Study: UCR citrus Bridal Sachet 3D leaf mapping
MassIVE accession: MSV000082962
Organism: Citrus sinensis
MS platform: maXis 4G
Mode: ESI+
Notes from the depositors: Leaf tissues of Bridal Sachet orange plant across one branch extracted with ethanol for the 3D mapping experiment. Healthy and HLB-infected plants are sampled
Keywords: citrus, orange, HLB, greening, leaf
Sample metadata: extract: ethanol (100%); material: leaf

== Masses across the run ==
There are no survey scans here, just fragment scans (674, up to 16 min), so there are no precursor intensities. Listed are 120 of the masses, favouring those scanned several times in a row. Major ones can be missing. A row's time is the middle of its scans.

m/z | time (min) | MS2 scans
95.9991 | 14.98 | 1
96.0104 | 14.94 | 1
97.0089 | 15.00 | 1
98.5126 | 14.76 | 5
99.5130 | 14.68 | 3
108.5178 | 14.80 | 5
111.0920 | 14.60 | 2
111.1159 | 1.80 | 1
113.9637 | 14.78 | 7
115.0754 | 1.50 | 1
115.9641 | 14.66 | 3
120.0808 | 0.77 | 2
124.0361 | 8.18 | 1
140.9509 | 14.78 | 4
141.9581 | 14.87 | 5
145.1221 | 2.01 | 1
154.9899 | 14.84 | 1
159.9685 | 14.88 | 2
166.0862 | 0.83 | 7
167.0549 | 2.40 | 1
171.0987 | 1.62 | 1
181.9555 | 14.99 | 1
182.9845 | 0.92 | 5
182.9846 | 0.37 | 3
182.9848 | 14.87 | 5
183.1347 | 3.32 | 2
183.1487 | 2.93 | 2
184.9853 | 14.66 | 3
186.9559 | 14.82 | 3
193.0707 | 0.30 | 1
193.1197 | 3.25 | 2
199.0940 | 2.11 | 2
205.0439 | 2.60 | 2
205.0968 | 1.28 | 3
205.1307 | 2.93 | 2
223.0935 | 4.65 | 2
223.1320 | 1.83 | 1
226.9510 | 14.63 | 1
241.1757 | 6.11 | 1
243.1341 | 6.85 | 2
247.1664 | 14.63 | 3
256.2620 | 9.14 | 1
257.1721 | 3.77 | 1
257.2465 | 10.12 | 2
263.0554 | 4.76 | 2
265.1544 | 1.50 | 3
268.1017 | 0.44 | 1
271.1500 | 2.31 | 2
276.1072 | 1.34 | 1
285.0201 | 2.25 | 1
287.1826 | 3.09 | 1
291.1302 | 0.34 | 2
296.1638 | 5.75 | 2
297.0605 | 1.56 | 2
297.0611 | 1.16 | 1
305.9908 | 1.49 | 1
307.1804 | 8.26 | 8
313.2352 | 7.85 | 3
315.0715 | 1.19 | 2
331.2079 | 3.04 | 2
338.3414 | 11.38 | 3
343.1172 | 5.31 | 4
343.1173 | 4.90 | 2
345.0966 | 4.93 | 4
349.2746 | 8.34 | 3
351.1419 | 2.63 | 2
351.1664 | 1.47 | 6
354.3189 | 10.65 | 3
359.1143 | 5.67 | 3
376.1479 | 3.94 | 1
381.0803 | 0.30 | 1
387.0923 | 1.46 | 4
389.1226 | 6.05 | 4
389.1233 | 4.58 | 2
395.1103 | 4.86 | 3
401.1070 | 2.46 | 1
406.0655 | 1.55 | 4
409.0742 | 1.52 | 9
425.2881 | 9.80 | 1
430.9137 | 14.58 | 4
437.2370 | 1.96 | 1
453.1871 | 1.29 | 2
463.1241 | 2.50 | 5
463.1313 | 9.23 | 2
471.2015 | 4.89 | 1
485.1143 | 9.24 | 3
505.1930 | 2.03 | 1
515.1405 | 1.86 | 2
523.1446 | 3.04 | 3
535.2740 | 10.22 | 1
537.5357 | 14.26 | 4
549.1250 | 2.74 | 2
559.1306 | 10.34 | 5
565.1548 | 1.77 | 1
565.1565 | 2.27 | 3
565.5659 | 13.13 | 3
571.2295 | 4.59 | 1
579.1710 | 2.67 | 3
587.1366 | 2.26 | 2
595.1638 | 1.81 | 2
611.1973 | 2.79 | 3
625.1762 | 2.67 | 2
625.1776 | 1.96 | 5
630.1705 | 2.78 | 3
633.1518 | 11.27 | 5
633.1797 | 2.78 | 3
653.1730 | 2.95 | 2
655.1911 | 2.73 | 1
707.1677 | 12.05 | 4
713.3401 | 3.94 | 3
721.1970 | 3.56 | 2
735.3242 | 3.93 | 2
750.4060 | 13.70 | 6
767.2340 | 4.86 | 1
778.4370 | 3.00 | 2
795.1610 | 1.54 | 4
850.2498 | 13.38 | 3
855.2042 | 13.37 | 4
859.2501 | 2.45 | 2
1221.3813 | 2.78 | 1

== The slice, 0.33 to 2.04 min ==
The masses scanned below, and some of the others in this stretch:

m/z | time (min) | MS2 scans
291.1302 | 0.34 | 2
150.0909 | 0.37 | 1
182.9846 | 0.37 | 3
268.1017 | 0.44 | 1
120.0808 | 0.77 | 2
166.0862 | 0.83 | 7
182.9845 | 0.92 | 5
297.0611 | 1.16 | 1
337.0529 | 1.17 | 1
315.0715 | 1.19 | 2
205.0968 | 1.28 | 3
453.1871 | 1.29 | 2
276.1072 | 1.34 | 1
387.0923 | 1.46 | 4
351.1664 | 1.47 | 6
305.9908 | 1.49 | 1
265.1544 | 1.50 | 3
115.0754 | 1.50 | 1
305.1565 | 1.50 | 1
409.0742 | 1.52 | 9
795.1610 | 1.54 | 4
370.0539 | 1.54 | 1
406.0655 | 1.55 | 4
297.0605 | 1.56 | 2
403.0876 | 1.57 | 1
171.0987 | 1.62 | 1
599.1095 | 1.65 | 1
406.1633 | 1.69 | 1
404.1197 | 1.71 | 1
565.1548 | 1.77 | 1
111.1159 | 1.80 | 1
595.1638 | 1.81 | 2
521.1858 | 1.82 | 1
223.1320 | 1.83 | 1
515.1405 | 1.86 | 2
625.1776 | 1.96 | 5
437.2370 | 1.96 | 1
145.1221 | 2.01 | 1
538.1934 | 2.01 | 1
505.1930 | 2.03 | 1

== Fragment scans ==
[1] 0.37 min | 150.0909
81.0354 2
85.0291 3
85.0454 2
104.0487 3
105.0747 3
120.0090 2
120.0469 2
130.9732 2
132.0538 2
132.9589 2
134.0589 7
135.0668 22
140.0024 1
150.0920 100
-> Ion C9H12NO+, likely [M+H]+ of C9H11NO; structure open. Confidence 0.93.

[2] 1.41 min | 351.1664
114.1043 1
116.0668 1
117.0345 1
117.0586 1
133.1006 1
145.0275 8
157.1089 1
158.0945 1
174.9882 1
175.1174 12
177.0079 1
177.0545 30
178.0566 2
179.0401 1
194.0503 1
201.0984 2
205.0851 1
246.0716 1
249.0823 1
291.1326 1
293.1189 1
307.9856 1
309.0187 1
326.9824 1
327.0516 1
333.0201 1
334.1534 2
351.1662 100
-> Ion C16H23N4O5+, likely [M+H]+ of C16H22N4O5; structure open. Confidence 0.95.
Chance of each structure for C16H22N4O5 [M+H]+:
- COc1cc(C=CC(=O)NC(CCCNC(=N)N)C(=O)O)ccc1O (in silico), p=0.20
- COc1ccc(C=CC(=O)NC(CCCN=C(N)N)C(=O)O)cc1O, p=0.06
- something else, p=0.74

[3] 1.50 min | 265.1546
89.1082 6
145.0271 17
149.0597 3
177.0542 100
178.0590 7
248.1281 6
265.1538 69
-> Feruloylputrescine, COc1cc(C=CC(=O)NCCCCN)ccc1O; C14H20N2O3, [M+H]+. No standard was run. Confidence 0.99.
Chance of each structure for C14H20N2O3 [M+H]+:
- Feruloylputrescine, COc1cc(C=CC(=O)NCCCCN)ccc1O, p=0.99
- something else, p=0.01

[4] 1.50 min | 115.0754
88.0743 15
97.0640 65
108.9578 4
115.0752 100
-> Losses from the precursor: H2O to 97.0640. Ion C6H11O2+, likely [M+H]+ of C6H10O2; structure open. A better scan would help confirm this. Confidence 0.89.
Chance of each structure for C6H10O2 [M+H]+:
- 2-Hexenoic acid, CCCC=CC(=O)O, p=0.21
- Cyclopentanecarboxylic acid, O=C(O)C1CCCC1, p=0.04
- Hexane-2,5-dione, CC(=O)CCC(C)=O, p=0.03
- something else, p=0.72

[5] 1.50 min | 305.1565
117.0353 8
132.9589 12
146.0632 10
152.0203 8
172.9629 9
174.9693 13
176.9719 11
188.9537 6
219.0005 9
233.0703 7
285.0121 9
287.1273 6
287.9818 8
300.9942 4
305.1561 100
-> Ion formula C12H26NaO7+; adduct and structure open. Another ion of the same compound would help confirm this.

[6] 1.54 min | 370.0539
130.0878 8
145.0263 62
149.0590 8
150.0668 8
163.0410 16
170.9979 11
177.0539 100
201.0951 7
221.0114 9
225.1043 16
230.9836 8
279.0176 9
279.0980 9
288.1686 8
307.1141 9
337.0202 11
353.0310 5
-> Best ion formula, uncertain: C13H17KNO9+. Another ion of the same compound would help confirm this. Confidence 0.71.

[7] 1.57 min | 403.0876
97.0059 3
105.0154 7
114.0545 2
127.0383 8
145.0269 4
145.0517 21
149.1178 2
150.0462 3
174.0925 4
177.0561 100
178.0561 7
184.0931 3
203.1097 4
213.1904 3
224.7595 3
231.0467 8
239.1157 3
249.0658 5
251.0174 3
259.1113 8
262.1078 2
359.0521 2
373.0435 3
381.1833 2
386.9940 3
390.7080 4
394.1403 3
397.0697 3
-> Ion formula C16H19O12+; adduct and structure open. A better scan would help confirm this.

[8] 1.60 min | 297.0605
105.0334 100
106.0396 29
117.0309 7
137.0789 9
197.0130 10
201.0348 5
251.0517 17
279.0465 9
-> Ranked ion formulas (unconfirmed): C11H14NaO8+, score 0.29.

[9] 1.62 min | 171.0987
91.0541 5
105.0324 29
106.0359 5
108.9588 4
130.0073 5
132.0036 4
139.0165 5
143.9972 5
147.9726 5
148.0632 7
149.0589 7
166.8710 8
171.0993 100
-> Best ion formula, uncertain: C7H16NaO3+. Another ion of the same compound would help confirm this.

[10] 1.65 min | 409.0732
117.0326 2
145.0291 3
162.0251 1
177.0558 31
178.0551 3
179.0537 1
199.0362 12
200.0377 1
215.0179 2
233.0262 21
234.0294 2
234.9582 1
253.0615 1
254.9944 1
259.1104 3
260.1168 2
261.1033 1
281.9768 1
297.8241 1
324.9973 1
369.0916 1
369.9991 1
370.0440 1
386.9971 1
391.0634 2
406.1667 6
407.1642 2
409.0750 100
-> Best ion formula, uncertain: C16H18NaO11+. A better scan would help confirm this.

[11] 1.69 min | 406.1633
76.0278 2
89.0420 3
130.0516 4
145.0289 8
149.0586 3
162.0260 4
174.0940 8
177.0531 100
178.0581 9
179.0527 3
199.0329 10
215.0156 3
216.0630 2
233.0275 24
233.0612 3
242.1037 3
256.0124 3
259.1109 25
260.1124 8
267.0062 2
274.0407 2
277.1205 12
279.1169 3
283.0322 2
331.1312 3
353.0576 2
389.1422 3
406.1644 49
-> Losses from the precursor: C5H7NO3 to 277.1205. Best ion formula, uncertain: C24H24NO5+. A better scan would help confirm this. Confidence 0.82.

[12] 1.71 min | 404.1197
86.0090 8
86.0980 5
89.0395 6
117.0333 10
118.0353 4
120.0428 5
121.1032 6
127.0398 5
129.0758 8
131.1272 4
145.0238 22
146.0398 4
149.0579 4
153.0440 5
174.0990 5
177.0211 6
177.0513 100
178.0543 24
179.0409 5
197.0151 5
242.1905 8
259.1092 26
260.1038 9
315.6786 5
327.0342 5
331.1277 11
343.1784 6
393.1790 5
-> Ion formula C16H22NO11+; adduct and structure open. Another ion of the same compound would help confirm this. Much of the strong signal is not assigned to this ion.

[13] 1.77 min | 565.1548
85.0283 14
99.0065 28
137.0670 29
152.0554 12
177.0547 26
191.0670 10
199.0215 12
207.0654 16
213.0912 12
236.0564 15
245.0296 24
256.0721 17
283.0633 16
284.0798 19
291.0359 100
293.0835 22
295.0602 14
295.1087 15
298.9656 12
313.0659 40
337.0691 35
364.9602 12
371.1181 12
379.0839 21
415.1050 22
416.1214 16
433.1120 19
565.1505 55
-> Losses from the precursor: C5H8O4 to 433.1120. Best ion formula, uncertain: C26H29O14+. Confidence 0.80.

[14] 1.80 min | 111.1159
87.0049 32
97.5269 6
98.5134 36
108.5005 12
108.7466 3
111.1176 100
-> Best ion formula, uncertain: C8H15+. A better scan would help confirm this.

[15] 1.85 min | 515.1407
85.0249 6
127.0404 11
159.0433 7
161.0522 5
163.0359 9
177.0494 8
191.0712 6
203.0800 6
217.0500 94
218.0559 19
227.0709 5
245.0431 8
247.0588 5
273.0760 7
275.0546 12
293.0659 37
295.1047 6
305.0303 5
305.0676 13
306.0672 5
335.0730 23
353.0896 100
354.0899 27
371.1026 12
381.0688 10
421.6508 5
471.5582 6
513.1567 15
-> Losses from the precursor: C6H10O5 to 353.0896, C6H12O6 to 335.0730. Ion C22H27O14+, likely [M+H]+ of C22H26O14; structure open. Confidence 0.70.

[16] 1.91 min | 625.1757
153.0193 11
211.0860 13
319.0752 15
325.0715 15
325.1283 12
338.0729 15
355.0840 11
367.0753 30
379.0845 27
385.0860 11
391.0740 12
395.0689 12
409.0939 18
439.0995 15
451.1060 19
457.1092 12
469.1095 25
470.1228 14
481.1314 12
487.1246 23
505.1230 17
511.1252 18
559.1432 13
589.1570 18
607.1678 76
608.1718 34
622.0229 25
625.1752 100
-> Losses from the precursor: 2 H2O to 589.1570. Best ion formula, uncertain: C28H33O16+. Confidence 0.87.

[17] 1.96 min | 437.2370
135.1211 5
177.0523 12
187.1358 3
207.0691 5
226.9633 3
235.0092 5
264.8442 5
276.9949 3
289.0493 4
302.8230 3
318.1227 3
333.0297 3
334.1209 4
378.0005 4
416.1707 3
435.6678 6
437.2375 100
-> Best ion formula, uncertain: C18H38NaO10+. Another ion of the same compound would help confirm this.

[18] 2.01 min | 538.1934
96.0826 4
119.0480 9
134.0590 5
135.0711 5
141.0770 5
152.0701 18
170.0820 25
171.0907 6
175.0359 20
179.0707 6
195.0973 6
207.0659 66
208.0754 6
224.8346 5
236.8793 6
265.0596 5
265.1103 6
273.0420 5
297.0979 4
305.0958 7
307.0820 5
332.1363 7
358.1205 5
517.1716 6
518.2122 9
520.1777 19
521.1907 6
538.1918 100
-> Losses from the precursor: H2O to 520.1777. Best ion formula, uncertain: C25H32NO12+. A better scan would help confirm this. Confidence 0.85.

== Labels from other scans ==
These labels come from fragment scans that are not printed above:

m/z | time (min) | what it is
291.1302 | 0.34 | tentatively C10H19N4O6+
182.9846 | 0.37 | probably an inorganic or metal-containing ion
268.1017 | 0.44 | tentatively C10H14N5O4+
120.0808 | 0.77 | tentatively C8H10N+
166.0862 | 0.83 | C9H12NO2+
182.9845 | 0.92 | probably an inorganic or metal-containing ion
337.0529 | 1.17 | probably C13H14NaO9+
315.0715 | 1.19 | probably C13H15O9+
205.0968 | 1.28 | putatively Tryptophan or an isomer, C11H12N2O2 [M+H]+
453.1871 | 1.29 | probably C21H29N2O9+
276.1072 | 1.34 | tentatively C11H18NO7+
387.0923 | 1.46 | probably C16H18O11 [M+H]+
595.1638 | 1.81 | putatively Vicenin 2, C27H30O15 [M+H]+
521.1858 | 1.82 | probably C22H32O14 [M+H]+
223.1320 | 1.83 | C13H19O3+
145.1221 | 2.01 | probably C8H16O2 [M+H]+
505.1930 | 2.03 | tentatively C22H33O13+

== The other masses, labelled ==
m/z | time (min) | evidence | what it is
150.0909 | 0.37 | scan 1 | probably C9H11NO [M+H]+
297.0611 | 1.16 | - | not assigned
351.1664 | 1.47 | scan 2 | probably C16H22N4O5 [M+H]+
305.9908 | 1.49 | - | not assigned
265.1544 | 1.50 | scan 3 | Feruloylputrescine, C14H20N2O3 [M+H]+
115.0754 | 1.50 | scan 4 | probably C6H10O2 [M+H]+
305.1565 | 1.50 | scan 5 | probably C12H26NaO7+
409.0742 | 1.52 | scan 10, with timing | probably [M+Na]+ of the molecule that gives 387.0923 (C16H18O11)
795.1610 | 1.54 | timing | probably [2M+Na]+ of the molecule that gives 387.0923 (C16H18O11)
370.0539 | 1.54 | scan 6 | tentatively C13H17KNO9+
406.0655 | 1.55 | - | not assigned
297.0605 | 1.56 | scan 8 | not assigned
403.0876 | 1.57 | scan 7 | probably C16H19O12+
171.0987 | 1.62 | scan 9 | tentatively C7H16NaO3+
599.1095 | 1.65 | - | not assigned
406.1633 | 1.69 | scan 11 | tentatively C24H24NO5+
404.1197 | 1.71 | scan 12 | probably C16H22NO11+ (the spectrum may be mixed)
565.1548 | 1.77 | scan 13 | tentatively C26H29O14+
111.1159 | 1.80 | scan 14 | tentatively C8H15+
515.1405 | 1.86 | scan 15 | probably C22H26O14 [M+H]+
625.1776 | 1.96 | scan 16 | tentatively C28H33O16+
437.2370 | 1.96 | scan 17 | tentatively C18H38NaO10+
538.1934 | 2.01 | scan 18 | tentatively C25H32NO12+

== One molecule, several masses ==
- At 1.46 min, 3 masses probably come from one molecule, C16H18O11: 387.0923 [M+H]+, 409.0742 [M+Na]+ and 795.1610 [2M+Na]+.